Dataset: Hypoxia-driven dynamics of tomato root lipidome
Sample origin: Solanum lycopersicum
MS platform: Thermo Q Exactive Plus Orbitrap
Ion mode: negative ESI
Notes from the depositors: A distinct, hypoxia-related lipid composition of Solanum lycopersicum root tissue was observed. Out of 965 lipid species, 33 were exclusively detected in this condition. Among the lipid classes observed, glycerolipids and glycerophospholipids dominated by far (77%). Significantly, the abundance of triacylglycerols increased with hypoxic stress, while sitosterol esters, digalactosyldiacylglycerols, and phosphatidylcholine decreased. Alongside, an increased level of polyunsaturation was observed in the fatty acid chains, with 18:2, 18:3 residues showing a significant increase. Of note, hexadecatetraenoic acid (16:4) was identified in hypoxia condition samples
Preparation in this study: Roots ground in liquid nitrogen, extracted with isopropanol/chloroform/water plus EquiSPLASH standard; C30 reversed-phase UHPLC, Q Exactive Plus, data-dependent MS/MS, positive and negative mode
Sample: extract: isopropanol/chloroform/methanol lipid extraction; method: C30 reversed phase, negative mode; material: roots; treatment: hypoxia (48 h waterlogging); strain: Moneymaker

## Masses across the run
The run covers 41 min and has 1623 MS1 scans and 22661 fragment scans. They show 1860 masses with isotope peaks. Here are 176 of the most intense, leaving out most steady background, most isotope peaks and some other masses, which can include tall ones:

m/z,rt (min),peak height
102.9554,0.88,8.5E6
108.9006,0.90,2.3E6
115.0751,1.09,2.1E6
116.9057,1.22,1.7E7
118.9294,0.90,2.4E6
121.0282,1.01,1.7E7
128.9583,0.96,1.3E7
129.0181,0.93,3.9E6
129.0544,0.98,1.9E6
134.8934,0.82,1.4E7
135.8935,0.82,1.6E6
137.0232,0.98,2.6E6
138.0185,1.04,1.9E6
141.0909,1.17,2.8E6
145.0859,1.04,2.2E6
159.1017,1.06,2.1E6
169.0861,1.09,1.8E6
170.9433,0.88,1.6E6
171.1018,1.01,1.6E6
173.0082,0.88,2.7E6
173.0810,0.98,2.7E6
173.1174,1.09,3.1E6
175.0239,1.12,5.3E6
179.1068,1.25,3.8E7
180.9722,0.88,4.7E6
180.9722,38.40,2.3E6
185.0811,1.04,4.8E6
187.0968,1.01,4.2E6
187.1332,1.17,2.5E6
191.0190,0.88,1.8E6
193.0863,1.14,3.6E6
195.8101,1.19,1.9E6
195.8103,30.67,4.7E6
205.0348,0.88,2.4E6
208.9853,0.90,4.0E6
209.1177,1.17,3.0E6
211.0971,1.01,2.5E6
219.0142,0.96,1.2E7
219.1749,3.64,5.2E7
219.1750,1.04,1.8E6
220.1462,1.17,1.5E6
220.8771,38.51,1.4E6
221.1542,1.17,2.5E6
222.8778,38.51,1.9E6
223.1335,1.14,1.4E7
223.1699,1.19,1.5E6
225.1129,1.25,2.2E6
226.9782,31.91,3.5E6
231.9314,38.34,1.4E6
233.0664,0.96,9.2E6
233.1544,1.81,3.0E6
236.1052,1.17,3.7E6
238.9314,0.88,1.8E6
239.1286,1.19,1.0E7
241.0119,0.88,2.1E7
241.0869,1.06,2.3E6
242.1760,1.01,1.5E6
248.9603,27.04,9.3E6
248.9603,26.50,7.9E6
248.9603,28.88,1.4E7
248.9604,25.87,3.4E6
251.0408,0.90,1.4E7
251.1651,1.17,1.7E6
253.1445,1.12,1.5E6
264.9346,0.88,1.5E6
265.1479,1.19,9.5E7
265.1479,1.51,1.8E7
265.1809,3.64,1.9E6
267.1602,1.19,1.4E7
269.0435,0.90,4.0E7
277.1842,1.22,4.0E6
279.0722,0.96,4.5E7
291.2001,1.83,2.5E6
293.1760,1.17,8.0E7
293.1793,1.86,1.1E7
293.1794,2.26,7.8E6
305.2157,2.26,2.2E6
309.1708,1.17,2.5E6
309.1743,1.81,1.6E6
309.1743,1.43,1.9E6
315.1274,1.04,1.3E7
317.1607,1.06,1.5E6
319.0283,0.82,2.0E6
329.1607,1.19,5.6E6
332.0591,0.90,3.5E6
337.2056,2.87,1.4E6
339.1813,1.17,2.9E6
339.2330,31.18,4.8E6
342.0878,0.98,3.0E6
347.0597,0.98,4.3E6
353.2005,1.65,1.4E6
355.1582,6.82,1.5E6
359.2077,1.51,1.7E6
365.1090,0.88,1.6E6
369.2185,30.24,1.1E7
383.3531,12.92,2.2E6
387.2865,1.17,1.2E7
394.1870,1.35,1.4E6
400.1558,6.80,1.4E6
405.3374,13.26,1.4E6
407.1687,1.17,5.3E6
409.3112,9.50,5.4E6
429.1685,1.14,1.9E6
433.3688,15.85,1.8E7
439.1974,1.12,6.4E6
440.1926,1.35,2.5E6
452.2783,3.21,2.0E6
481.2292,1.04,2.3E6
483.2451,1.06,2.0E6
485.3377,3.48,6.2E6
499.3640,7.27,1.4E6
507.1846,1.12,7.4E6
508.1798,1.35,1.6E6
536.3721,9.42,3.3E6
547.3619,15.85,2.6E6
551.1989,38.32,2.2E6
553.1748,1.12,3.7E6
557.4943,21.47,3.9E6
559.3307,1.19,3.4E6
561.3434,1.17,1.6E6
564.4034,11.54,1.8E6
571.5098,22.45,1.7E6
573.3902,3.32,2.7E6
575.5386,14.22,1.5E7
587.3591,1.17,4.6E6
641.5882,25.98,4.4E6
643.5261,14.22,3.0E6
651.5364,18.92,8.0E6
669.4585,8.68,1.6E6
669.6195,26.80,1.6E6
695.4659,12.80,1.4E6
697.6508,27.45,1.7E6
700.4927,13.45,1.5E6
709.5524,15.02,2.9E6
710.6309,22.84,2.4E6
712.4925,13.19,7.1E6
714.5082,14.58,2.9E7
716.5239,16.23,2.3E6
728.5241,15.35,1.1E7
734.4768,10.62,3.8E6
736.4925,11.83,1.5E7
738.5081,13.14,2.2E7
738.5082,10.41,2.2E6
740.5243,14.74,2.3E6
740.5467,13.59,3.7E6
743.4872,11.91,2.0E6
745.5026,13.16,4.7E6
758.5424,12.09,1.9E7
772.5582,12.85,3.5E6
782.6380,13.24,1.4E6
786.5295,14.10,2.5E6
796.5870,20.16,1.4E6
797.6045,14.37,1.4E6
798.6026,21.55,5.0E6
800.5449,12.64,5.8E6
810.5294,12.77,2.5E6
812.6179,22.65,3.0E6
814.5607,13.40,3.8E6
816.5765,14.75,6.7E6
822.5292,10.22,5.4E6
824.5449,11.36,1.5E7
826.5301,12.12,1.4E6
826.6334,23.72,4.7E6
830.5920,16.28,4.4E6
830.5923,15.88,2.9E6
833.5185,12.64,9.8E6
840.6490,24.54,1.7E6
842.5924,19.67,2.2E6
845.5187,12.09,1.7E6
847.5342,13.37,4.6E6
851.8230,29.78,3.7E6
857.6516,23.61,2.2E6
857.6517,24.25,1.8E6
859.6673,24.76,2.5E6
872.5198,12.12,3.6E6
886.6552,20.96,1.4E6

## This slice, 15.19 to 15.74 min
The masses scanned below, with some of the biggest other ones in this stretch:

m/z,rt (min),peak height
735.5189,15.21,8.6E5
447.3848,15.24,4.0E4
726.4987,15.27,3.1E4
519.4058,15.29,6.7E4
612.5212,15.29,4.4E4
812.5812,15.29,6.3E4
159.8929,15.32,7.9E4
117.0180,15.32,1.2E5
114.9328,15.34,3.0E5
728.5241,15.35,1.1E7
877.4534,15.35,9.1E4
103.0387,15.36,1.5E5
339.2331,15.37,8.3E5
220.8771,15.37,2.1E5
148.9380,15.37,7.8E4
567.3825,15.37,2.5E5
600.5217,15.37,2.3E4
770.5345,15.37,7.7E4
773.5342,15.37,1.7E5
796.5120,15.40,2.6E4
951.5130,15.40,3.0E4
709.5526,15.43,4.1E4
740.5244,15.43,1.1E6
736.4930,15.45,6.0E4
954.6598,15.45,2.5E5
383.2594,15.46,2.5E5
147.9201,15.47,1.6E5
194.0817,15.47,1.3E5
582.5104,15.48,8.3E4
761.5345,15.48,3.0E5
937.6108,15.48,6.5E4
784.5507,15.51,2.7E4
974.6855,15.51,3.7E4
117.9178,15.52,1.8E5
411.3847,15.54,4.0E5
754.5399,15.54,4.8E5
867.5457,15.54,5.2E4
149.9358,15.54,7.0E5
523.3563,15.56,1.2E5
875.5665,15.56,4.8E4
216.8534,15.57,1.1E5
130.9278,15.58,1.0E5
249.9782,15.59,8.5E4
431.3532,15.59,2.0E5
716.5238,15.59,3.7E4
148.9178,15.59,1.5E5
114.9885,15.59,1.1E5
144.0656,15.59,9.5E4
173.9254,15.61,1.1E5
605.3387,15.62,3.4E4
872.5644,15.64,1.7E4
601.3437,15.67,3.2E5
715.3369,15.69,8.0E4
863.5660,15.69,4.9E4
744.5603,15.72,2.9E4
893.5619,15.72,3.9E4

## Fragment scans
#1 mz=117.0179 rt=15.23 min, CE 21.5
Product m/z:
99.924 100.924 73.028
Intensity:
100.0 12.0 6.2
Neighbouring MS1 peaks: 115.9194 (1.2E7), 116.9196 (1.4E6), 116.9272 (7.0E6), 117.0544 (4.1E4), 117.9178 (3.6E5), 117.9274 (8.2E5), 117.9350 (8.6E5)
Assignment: Likely inorganic or metal-containing ion. The spectrum may be mixed.

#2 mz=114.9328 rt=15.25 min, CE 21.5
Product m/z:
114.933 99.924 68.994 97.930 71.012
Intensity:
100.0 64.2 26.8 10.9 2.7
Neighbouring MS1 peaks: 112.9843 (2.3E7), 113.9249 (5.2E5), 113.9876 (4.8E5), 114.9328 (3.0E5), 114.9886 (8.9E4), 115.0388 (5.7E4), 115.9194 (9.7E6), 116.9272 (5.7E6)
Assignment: Likely inorganic or metal-containing ion. This scan alone may not settle the call.

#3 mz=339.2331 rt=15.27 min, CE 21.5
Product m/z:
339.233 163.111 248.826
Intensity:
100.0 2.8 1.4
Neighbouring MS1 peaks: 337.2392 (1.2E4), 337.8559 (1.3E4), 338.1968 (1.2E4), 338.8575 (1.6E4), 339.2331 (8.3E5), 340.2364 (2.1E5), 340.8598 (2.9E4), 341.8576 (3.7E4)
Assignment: Likely 2,2`-Methylenebis(6-tert-butyl-p-cresol), Cc1cc(Cc2cc(C)cc(C(C)(C)C)c2O)c(O)c(C(C)(C)C)c1 (C23H32O2, [M-H]-).

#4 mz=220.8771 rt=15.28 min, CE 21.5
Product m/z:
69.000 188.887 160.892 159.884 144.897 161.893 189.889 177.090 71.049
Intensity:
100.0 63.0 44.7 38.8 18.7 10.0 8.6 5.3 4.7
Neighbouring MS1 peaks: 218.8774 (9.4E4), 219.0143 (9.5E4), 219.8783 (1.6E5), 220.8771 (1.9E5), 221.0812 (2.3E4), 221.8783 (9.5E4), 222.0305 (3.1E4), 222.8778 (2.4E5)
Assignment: Likely inorganic or metal-containing ion.

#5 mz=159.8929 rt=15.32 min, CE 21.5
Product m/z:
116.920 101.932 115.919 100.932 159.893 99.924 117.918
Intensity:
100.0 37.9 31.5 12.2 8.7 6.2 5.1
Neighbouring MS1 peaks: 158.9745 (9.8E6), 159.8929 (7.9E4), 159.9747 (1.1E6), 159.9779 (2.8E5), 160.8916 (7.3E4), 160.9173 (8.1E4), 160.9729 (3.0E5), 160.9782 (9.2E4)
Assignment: Likely inorganic or metal-containing ion. The spectrum may be mixed.

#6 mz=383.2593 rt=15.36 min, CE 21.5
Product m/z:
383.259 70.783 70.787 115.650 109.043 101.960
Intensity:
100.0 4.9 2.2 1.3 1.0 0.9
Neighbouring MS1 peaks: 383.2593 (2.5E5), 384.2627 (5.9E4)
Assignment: Ion formula probably C25H35O3-. This scan alone may not settle the call.

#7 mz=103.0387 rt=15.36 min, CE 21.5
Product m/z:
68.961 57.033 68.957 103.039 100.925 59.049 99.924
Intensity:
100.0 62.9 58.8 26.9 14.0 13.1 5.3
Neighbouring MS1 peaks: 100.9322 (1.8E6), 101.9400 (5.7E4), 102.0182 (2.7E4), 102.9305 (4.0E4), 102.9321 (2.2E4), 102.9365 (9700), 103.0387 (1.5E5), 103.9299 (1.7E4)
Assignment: Losses from the precursor: CO2 to 59.049, CH2O2 to 57.033.

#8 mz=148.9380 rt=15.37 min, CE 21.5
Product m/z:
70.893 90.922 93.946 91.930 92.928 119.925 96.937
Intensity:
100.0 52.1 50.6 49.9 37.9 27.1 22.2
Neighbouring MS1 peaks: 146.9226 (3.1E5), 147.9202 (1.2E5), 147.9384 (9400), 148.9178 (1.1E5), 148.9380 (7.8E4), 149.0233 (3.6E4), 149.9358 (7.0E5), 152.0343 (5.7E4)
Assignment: Likely inorganic or metal-containing ion. The spectrum may be mixed.

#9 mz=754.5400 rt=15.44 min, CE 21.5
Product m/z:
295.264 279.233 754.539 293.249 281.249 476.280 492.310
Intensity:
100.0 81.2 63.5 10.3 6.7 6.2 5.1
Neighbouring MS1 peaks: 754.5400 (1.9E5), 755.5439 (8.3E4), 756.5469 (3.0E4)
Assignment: Likely formula C42H78NO8P ([M-H]-, ion C42H77NO8P-). Class: Glycerophospholipids.
Annotated peaks: 279.233 C18H31O2- | 281.249 C18H33O2- | 293.249 C19H33O2- | 295.264 C19H35O2- | 492.310 C24H47NO7P- | 754.539 C42H77NO8P- (precursor)

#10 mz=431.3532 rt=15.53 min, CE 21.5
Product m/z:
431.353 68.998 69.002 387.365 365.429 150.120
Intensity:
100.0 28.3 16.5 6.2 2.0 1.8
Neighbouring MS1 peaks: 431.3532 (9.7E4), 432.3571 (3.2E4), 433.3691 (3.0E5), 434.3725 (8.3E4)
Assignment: Ion formula probably C28H47O3-.
Candidates for C28H48O3 [M-H]-, with the chance of each: COC1CCC2CCC3C4CCC(C(C)CCCC(C)C)C4(C)CCC3C2(C(=O)O)C1, p=12% | CC(C)CCCC(C)C1CCC2C3CCC4CC(O)C(C(=O)O)CC4(C)C3CCC12C, p=5% | other, p=83%
Annotated peaks: 68.998 C3HO2- | 431.353 C28H47O3- (precursor)

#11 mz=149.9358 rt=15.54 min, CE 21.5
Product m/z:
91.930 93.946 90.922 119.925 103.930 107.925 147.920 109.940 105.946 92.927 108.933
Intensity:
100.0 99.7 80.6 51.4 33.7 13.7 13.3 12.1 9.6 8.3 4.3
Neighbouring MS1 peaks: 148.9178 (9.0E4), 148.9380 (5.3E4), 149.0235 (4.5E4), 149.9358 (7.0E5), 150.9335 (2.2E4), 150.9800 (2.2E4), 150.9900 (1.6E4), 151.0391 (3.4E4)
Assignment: Likely inorganic or metal-containing ion.

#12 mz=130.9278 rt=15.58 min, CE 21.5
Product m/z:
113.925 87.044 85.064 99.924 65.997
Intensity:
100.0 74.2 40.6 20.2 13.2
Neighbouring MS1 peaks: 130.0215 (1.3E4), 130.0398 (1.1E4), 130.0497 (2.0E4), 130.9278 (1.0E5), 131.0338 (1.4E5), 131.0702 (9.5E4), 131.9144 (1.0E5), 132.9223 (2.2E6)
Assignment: Likely inorganic or metal-containing ion. The spectrum may be mixed.

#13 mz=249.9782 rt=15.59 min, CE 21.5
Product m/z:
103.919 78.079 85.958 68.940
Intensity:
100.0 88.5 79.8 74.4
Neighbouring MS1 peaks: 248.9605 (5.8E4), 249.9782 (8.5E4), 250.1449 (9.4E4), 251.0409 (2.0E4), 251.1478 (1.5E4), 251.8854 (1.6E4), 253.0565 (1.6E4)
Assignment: Likely inorganic or metal-containing ion. The spectrum may be mixed.

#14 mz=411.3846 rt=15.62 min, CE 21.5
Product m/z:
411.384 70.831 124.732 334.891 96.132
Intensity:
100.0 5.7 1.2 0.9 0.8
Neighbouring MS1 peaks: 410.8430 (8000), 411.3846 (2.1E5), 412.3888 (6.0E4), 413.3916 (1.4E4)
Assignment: Ion formula probably C26H51O3-. This scan alone may not settle the call.

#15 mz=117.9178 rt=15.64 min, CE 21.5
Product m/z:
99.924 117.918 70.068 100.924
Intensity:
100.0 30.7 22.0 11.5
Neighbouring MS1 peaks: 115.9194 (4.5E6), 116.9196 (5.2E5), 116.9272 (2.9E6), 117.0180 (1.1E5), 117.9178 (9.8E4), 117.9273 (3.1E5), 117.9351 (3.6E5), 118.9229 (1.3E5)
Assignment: Likely inorganic or metal-containing ion. This scan alone may not settle the call. The spectrum may be mixed.

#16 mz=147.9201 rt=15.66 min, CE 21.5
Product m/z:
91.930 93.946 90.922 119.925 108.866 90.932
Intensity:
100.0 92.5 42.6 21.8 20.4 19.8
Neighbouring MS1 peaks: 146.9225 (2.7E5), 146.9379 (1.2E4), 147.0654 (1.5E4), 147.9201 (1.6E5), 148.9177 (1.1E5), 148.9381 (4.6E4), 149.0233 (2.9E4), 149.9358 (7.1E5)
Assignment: Likely inorganic or metal-containing ion.

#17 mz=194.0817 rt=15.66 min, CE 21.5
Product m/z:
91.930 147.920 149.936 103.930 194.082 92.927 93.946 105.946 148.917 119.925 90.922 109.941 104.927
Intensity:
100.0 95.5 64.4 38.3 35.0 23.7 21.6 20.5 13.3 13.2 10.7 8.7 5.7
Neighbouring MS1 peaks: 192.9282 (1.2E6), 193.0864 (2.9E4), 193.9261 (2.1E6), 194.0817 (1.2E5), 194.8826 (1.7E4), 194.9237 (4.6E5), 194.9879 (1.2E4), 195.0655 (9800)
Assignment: Likely inorganic or metal-containing ion. The spectrum may be mixed.

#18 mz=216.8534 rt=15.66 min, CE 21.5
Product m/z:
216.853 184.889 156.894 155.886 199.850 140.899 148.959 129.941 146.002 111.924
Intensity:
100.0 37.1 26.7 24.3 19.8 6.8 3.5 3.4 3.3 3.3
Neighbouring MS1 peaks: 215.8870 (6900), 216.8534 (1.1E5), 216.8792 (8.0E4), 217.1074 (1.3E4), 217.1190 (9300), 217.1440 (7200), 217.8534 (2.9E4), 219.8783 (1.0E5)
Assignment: Likely inorganic or metal-containing ion.

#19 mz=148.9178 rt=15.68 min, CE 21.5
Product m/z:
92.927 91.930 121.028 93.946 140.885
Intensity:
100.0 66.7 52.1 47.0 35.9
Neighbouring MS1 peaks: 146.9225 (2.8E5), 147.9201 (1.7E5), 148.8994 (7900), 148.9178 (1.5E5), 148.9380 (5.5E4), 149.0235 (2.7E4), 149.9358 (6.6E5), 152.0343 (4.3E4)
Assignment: Likely inorganic or metal-containing ion. This scan alone may not settle the call.

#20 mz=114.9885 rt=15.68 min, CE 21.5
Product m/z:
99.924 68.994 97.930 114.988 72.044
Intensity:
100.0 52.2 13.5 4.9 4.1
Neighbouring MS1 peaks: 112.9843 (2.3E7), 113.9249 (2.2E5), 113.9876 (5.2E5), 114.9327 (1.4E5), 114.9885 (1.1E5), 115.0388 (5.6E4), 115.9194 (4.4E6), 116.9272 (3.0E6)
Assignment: Likely inorganic or metal-containing ion. This scan alone may not settle the call. The spectrum may be mixed.

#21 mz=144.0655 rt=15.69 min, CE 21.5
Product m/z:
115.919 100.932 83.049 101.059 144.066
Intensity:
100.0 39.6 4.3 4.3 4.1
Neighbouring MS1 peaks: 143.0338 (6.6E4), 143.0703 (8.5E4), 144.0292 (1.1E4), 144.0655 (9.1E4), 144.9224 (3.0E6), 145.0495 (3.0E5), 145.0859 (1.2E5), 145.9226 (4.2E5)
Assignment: Likely inorganic or metal-containing ion.

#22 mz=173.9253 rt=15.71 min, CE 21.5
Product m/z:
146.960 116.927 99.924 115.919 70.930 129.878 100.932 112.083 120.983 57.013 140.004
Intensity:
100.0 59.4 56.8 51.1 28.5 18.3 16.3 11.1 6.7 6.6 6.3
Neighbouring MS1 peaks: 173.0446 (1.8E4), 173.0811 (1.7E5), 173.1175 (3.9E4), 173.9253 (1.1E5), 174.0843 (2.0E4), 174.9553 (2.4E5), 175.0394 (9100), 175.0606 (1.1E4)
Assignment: Likely inorganic or metal-containing ion.

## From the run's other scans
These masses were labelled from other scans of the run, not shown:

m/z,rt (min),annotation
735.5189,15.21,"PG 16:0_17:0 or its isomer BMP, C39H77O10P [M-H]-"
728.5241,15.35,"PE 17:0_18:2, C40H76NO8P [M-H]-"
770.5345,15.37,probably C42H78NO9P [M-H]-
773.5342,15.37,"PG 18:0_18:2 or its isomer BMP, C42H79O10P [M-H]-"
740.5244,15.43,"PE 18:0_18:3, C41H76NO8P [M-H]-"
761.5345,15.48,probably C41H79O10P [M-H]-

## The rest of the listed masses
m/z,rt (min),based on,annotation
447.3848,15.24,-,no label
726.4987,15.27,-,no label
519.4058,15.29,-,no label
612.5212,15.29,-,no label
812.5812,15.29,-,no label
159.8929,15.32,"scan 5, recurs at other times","probably an inorganic or metal-containing ion (perhaps background, or a peak's tail)"
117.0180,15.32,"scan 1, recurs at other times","probably an inorganic or metal-containing ion (perhaps background, or a peak's tail)"
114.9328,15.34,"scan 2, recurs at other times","probably an inorganic or metal-containing ion (perhaps background, or a peak's tail)"
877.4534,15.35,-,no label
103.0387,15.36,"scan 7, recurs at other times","no label (perhaps background, or a peak's tail)"
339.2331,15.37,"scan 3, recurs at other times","likely 2,2`-Methylenebis(6-tert-butyl-p-cresol), C23H32O2 [M-H]-, usually a lab contaminant (perhaps background, or a peak's tail)"
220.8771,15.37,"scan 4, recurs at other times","probably an inorganic or metal-containing ion (perhaps background, or a peak's tail)"
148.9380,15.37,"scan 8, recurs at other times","probably an inorganic or metal-containing ion (perhaps background, or a peak's tail)"
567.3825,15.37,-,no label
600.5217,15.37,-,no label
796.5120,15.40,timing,probably [M-H+HCOONa]- of the molecule that gives 728.5241 (PE 17:0_18:2)
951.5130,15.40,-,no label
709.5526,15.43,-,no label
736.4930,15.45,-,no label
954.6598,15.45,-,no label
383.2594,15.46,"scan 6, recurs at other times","tentatively C25H35O3- (perhaps background, or a peak's tail)"
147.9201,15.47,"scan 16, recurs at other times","probably an inorganic or metal-containing ion (perhaps background, or a peak's tail)"
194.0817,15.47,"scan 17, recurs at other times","probably an inorganic or metal-containing ion (perhaps background, or a peak's tail)"
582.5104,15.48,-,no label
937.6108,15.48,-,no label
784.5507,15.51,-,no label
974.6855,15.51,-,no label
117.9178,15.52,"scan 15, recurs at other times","probably an inorganic or metal-containing ion (perhaps background, or a peak's tail)"
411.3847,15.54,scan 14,tentatively C26H51O3-
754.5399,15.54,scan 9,probably C42H78NO8P [M-H]-
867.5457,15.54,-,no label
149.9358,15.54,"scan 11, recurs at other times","probably an inorganic or metal-containing ion (perhaps background, or a peak's tail)"
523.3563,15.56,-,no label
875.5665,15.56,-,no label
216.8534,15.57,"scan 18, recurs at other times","probably an inorganic or metal-containing ion (perhaps background, or a peak's tail)"
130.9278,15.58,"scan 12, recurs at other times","probably an inorganic or metal-containing ion (perhaps background, or a peak's tail)"
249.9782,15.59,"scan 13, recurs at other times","probably an inorganic or metal-containing ion (perhaps background, or a peak's tail)"
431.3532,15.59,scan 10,tentatively C28H47O3-
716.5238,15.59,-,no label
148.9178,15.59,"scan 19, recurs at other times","probably an inorganic or metal-containing ion (perhaps background, or a peak's tail)"
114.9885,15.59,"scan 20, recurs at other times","probably an inorganic or metal-containing ion (perhaps background, or a peak's tail)"
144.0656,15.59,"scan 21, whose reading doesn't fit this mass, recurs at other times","no label (perhaps background, or a peak's tail)"
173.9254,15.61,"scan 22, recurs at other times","probably an inorganic or metal-containing ion (perhaps background, or a peak's tail)"
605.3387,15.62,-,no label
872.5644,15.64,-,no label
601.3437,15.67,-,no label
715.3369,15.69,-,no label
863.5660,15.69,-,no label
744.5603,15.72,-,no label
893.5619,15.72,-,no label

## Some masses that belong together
- At 15.35 min, 2 masses probably come from one molecule, PE 17:0_18:2 (C40H76NO8P): 728.5241 [M-H]- and 796.5120 [M-H+HCOONa]-.